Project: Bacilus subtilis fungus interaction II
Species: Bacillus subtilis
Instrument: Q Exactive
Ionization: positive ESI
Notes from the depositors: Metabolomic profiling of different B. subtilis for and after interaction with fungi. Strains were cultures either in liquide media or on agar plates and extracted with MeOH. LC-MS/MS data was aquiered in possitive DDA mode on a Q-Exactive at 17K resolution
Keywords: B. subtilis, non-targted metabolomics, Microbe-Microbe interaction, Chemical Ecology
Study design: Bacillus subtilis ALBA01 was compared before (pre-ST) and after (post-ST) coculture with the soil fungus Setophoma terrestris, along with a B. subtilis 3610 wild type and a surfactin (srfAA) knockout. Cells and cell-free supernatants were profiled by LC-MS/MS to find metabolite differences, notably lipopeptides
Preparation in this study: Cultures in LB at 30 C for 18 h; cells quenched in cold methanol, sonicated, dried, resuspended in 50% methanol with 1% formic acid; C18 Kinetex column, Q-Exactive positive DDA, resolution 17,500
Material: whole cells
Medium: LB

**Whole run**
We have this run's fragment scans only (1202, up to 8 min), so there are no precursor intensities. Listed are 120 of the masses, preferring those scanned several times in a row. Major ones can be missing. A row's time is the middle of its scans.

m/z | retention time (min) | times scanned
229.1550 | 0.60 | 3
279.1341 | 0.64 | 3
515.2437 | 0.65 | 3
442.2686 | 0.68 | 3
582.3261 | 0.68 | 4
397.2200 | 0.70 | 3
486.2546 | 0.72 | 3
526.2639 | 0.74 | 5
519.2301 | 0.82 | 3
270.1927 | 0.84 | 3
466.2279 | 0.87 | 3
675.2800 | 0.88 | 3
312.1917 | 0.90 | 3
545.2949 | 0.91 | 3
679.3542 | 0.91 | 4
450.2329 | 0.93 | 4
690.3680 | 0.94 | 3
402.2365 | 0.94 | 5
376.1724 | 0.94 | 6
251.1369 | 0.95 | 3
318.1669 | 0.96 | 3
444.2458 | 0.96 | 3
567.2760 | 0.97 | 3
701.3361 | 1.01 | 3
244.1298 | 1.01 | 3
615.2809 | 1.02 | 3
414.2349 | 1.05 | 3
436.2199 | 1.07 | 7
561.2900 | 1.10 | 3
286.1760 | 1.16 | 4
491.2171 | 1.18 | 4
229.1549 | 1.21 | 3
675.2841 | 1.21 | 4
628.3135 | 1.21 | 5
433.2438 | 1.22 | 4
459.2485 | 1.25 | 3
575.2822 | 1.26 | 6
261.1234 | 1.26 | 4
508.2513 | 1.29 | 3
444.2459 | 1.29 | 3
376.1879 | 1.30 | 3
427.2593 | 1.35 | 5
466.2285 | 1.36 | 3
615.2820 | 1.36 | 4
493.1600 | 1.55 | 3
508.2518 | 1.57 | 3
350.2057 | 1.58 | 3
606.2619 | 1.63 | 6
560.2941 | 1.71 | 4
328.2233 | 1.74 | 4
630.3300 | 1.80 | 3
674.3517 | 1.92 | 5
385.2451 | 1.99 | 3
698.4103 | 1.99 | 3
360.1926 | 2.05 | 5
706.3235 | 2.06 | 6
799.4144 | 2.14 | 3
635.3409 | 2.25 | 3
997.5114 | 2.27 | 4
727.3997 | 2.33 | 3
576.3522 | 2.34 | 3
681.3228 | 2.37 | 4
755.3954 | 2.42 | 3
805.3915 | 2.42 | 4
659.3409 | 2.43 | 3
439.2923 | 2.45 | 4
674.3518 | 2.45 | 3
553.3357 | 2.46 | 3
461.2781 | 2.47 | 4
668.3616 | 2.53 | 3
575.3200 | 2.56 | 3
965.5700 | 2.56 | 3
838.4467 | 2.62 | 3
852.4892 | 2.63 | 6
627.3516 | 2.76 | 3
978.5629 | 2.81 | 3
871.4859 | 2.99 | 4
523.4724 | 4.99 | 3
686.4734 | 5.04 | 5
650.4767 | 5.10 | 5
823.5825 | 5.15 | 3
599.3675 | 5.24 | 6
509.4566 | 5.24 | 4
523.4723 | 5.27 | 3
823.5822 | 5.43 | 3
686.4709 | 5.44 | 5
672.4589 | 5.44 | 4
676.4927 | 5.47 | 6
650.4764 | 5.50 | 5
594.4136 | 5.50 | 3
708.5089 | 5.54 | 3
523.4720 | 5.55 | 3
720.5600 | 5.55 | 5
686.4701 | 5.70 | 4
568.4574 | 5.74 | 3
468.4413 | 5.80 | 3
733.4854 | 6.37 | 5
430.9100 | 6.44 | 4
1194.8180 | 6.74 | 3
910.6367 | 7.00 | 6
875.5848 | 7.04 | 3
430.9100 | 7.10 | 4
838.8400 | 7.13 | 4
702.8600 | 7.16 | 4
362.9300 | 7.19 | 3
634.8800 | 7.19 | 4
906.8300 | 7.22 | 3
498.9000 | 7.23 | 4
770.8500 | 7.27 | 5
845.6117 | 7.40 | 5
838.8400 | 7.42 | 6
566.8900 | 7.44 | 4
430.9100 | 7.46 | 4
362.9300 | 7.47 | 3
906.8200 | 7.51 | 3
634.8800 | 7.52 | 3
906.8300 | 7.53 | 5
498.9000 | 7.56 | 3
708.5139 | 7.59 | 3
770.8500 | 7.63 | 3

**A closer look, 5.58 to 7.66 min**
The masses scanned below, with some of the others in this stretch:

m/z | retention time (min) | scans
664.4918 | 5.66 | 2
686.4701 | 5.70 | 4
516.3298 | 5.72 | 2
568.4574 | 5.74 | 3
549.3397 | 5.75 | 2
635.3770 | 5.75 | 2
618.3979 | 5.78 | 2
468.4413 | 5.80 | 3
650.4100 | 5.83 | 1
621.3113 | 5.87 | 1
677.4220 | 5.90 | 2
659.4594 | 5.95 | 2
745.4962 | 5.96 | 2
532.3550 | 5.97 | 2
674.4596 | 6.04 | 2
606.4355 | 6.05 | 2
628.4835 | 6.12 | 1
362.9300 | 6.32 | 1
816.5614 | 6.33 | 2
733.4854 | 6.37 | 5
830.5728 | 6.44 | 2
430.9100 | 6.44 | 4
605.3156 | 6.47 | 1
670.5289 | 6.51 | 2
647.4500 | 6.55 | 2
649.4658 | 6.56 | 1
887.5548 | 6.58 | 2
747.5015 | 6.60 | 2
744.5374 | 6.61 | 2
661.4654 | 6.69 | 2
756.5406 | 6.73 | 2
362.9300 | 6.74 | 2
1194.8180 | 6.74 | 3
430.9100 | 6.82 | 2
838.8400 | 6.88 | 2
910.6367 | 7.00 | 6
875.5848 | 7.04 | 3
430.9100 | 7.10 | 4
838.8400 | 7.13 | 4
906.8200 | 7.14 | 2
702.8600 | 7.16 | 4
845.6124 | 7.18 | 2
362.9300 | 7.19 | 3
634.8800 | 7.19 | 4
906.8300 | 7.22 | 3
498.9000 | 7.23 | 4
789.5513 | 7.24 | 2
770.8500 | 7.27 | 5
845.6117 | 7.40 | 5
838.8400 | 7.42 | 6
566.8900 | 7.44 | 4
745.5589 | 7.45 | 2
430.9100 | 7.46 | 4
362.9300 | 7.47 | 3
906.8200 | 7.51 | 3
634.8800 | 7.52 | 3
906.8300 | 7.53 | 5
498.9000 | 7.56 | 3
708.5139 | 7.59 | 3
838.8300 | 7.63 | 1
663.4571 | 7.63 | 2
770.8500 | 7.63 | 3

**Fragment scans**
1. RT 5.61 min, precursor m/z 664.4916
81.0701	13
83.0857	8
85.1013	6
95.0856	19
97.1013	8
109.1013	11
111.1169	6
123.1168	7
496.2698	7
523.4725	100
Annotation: Fragments are those of a phosphatidylethanolamine. Mass fits PE 30:0, C35H70NO8P, as [M+H]+. Only the total of carbons and double bonds is known.
Peak formulas, by exact mass:
  523.4725 C33H63O4+ loss of C2H8NO4P
  123.1168 C9H15+
  111.1169 C8H15+
  109.1013 C8H13+
  97.1013 C7H13+
  95.0856 C7H11+
  85.1013 C6H13+
  83.0857 C6H11+
  81.0701 C6H9+

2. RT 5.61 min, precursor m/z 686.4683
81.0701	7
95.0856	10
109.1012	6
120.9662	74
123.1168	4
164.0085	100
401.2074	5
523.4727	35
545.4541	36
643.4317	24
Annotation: Low-mass fragments fit 109.1012 C8H13+, 95.0856 C7H11+, 81.0701 C6H9+.

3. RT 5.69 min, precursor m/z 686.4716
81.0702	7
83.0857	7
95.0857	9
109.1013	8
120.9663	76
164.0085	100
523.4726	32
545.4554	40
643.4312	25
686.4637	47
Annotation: Ion C35H70NNaO8P+, likely [M+Na]+ of C35H70NO8P; structure open. Likely class: Glycerophospholipids.
Peak formulas, by exact mass:
  643.4312 C33H65NaO8P+ loss of C2H5N
  545.4554 C33H62NaO4+ loss of C2H8NO4P
  164.0085 C2H8NNaO4P+
  109.1013 C8H13+
  95.0857 C7H11+
  83.0857 C6H11+
  81.0702 C6H9+

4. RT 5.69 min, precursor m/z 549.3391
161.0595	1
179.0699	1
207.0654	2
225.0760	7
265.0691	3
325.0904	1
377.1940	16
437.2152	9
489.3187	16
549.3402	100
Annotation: Losses from the precursor: C2H4O2 to 489.3187. Formula candidates: C27H53N2O5S2+, score 0.11; C29H50NaO8+, score 0.09.

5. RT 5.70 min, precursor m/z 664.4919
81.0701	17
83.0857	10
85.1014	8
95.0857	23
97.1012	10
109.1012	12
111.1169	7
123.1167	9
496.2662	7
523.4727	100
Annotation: Lipid: PE 30:0 (C35H70NO8P, [M+H]+). Sum composition; the individual chains are not resolved.
Peak formulas, by exact mass:
  523.4727 C33H63O4+ loss of C2H8NO4P
  123.1167 C9H15+
  111.1169 C8H15+
  109.1012 C8H13+
  97.1012 C7H13+
  95.0857 C7H11+
  85.1014 C6H13+
  83.0857 C6H11+
  81.0701 C6H9+

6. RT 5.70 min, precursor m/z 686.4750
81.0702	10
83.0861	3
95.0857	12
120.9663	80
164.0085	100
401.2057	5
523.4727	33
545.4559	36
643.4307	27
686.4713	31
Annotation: Ion C35H70NNaO8P+, likely [M+Na]+ of C35H70NO8P; structure open. Likely class: Glycerophospholipids.
Peak formulas, by exact mass:
  686.4713 C35H70NNaO8P+ precursor
  643.4307 C33H65NaO8P+ loss of C2H5N
  545.4559 C33H62NaO4+ loss of C2H8NO4P
  401.2057 C18H35NaO6P+
  164.0085 C2H8NNaO4P+
  95.0857 C7H11+
  81.0702 C6H9+

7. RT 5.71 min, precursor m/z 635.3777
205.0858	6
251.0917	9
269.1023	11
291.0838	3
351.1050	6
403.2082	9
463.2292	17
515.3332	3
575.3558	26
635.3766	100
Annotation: Tentative composition C33H56NaO10+.
Peak formulas, by exact mass:
  635.3766 C33H56NaO10+ precursor
  575.3558 C31H52NaO8+ loss of C2H4O2
  515.3332 C29H48NaO6+ loss of C4H8O4
  463.2292 C23H36NaO8+ loss of C10H20O2
  403.2082 C21H32NaO6+
  351.1050 C15H20NaO8+
  291.0838 C13H16NaO6+
  269.1023 C13H17O6+
  251.0917 C13H15O5+
  205.0858 C12H13O3+

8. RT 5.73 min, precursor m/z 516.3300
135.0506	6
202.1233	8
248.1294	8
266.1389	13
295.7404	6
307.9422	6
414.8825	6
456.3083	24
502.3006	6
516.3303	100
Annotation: Losses from the precursor: C2H4O2 to 456.3083. Formula candidates: C23H51NO9P+, score 0.17.

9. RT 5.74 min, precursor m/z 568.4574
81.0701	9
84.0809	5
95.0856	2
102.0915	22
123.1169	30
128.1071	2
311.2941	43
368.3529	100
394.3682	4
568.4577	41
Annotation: Composition C33H62NO6+; not identified further. Likely class: Fatty Acyls.
Peak formulas, by exact mass:
  568.4577 C33H62NO6+ precursor
  394.3682 C25H48NO2+ loss of C8H14O4
  368.3529 C23H46NO2+
  311.2941 C20H39O2+
  123.1169 C9H15+
  102.0915 C5H12NO+
  84.0809 C5H10N+
  81.0701 C6H9+

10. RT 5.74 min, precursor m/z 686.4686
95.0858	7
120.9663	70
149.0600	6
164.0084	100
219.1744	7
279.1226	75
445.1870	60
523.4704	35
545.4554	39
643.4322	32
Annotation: Low-mass fragments fit 95.0858 C7H11+.

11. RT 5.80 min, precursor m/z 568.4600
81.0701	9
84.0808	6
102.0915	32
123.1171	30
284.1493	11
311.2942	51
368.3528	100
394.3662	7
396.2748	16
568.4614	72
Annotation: Ion C33H62NO6+, likely [M+H]+ of C33H61NO6; structure open.
Possible structures for C33H61NO6 [M+H]+ (probability):
  0.22 CCCCCCCCCCCCCCCCCC(=O)OCCN1C(C)(C)CC(OC(=O)CCC(=O)O)CC1(C)C (in silico)
  0.78 not listed
Peak formulas, by exact mass:
  568.4614 C33H62NO6+ precursor
  396.2748 C22H38NO5+ loss of C11H24O
  368.3528 C23H46NO2+
  311.2942 C20H39O2+
  284.1493 C14H22NO5+
  123.1171 C9H15+
  102.0915 C5H12NO+
  84.0808 C5H10N+
  81.0701 C6H9+

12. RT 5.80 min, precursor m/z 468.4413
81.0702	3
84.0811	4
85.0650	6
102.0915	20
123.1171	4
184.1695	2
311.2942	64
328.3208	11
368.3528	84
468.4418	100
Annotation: Likely CCCCCCCCCCCCCCCCCC(=O)OCCN1C(C)(C)CC(O)CC1(C)C or a close isomer (C29H57NO3, [M+H]+). Likely class: Fatty Acyls.
Peak formulas, by exact mass:
  468.4418 C29H58NO3+ precursor
  368.3528 C23H46NO2+ loss of C6H12O
  328.3208 C20H42NO2+ loss of C9H16O
  311.2942 C20H39O2+ loss of C9H19NO
  123.1171 C9H15+
  102.0915 C5H12NO+
  85.0650 C5H9O+
  84.0811 C5H10N+

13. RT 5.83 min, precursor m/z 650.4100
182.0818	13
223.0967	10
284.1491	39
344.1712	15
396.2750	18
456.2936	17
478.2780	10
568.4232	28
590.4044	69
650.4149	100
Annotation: Formula candidates: C32H60NO12+, score 0.19.

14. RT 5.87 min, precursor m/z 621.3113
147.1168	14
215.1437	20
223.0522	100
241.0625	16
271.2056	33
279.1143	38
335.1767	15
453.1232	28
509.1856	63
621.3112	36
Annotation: Ion C33H51O7P2+, likely [M+H]+ of C33H50O7P2; structure open. Likely class: Benzene and substituted derivatives.
Peak formulas, by exact mass:
  621.3112 C33H51O7P2+ precursor
  509.1856 C25H35O7P2+ loss of C8H16
  453.1232 C21H27O7P2+ loss of C12H24
  279.1143 C15H20O3P+
  271.2056 C19H27O+
  241.0625 C11H14O4P+
  223.0522 C11H12O3P+
  215.1437 C15H19O+
  147.1168 C11H15+

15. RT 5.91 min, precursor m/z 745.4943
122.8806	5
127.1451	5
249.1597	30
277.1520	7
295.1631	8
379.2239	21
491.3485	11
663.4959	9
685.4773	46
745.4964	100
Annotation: Tentative composition C40H70N2NaO9+. A better scan would help confirm this.
Peak formulas, by exact mass:
  745.4964 C40H70N2NaO9+ precursor
  685.4773 C38H66N2NaO7+ loss of C2H4O2
  295.1631 C13H24N2NaO4+
  277.1520 C13H22N2NaO3+
  249.1597 C14H21N2O2+

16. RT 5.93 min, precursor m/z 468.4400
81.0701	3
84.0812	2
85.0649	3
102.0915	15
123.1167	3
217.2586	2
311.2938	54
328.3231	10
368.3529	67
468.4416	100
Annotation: Likely CCCCCCCCCCCCCCCCCC(=O)OCCN1C(C)(C)CC(O)CC1(C)C or a close isomer (C29H57NO3, [M+H]+). Likely class: Fatty Acyls.
Peak formulas, by exact mass:
  468.4416 C29H58NO3+ precursor
  368.3529 C23H46NO2+ loss of C6H12O
  328.3231 C20H42NO2+ loss of C9H16O
  311.2938 C20H39O2+ loss of C9H19NO
  123.1167 C9H15+
  102.0915 C5H12NO+

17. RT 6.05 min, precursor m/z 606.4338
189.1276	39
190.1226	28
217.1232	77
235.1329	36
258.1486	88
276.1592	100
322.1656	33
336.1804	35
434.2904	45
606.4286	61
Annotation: Unassigned.

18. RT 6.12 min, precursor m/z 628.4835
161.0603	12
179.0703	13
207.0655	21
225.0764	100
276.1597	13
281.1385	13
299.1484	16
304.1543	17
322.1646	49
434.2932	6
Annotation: Formula candidates: C32H72NO6P2+, score 0.08.

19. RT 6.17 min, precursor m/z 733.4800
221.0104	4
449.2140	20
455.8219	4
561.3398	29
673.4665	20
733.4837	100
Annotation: Tentative composition C37H73NaO10P+. The selected precursor is its M+2 isotope peak.

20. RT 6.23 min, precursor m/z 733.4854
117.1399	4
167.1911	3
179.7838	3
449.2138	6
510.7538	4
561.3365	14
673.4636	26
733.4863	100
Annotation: Losses from the precursor: C2H4O2 to 673.4636. Formula candidates: C37H69N2O12+, score 0.12.

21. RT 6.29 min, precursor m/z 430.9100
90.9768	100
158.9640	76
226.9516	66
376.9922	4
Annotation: Likely salt cluster ion.

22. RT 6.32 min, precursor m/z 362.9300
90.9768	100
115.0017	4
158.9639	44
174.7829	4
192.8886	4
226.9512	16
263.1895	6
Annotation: Likely salt cluster ion.

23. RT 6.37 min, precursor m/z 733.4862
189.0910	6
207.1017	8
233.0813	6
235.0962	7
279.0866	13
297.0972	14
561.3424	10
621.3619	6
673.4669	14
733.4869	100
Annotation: Losses from the precursor: C2H4O2 to 673.4669. Formula candidates: C40H70NaO10+, score 0.11; C35H74O13P+, score 0.11; C42H69O10+, score 0.11.

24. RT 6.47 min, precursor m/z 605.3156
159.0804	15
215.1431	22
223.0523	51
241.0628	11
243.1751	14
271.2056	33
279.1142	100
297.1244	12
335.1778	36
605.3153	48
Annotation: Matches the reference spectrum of Bis (2,4-di-tert-butylphenyl) pentaerythritol diphosphite. Formula C33H50O6P2, ion [M+H]+, structure O(c1ccc(C(C)(C)C)cc1C(C)(C)C)P1OCC2(CO1)COP(Oc1ccc(C(C)(C)C)cc1C(C)(C)C)OC2. A positional isomer or stereoisomer could give the same spectrum.
Peak formulas, by exact mass:
  605.3153 C33H51O6P2+ precursor
  335.1778 C19H28O3P+
  279.1142 C15H20O3P+
  271.2056 C19H27O+
  243.1751 C17H23O+
  223.0523 C11H12O3P+
  215.1431 C15H19O+
  159.0804 C11H11O+

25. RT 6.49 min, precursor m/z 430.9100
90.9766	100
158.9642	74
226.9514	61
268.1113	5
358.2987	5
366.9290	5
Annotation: Likely salt cluster ion.

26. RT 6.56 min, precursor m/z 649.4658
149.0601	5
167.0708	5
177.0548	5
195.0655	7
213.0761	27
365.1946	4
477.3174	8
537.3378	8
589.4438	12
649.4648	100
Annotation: Ion C36H66NaO8+, likely [M+Na]+ of C36H66O8; structure open. Likely class: Carboxylic acids and derivatives.
Peak formulas, by exact mass:
  649.4648 C36H66NaO8+ precursor
  589.4438 C34H62NaO6+ loss of C2H4O2
  477.3174 C26H46NaO6+ loss of C10H20O2
  365.1946 C18H30NaO6+
  213.0761 C10H13O5+
  195.0655 C10H11O4+
  177.0548 C10H9O3+
  167.0708 C9H11O3+
  149.0601 C9H9O2+

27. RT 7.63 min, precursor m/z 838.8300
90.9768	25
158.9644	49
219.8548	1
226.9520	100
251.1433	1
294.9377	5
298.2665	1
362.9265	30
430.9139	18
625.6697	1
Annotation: Probably not a sample metabolite as such: salt cluster ion, C9H8O17F12P2Na7+.

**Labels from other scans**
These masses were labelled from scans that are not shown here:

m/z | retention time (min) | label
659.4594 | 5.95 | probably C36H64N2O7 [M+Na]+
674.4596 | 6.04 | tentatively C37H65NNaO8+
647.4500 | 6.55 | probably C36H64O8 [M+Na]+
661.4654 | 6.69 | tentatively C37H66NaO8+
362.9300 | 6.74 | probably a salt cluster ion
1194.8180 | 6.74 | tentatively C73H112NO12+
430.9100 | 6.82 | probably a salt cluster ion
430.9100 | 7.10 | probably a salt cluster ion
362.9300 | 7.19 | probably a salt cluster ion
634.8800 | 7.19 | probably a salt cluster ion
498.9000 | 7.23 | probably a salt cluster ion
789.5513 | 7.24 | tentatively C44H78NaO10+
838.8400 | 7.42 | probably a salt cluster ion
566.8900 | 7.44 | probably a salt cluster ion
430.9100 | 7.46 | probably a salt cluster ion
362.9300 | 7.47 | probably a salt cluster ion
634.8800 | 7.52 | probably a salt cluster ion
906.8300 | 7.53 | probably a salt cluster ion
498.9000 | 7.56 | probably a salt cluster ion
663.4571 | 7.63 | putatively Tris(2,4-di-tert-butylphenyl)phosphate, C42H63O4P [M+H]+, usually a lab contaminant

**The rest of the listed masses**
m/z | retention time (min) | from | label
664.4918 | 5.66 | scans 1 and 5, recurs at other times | PE 30:0, C35H70NO8P [M+H]+ (perhaps background, or a peak's tail)
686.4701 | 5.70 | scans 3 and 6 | probably C35H70NO8P [M+Na]+
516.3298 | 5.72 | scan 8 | no label
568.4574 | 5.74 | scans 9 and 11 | probably C33H61NO6 [M+H]+
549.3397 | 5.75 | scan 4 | no label
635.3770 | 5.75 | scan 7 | tentatively C33H56NaO10+
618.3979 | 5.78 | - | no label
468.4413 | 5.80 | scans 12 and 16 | likely CCCCCCCCCCCCCCCCCC(=O)OCCN1C(C)(C)CC(O)CC1(C)C or an isomer, C29H57NO3 [M+H]+, usually a lab contaminant
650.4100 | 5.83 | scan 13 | no label
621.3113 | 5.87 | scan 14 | probably C33H50O7P2 [M+H]+
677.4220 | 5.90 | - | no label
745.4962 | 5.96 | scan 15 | tentatively C40H70N2NaO9+
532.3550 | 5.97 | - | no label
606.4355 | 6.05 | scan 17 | no label
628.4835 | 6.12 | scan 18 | no label
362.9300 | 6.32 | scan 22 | probably a salt cluster ion
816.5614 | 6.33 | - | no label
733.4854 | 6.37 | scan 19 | perhaps an isotope peak of C37H73NaO10P+
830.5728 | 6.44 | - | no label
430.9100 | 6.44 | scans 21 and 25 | probably a salt cluster ion
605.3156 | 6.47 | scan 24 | putatively Bis (2,4-di-tert-butylphenyl) pentaerythritol diphosphite, C33H50O6P2 [M+H]+, usually a lab contaminant
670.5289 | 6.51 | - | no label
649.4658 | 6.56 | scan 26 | probably C36H66O8 [M+Na]+
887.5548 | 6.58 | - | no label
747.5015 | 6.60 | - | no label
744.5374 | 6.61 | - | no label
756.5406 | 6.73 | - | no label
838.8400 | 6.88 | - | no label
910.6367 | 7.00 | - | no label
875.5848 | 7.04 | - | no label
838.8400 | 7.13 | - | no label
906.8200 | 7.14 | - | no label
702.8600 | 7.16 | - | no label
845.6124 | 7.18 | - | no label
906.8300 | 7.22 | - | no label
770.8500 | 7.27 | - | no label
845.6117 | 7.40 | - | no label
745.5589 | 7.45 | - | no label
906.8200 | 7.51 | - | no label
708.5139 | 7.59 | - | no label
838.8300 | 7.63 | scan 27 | probably a salt cluster ion
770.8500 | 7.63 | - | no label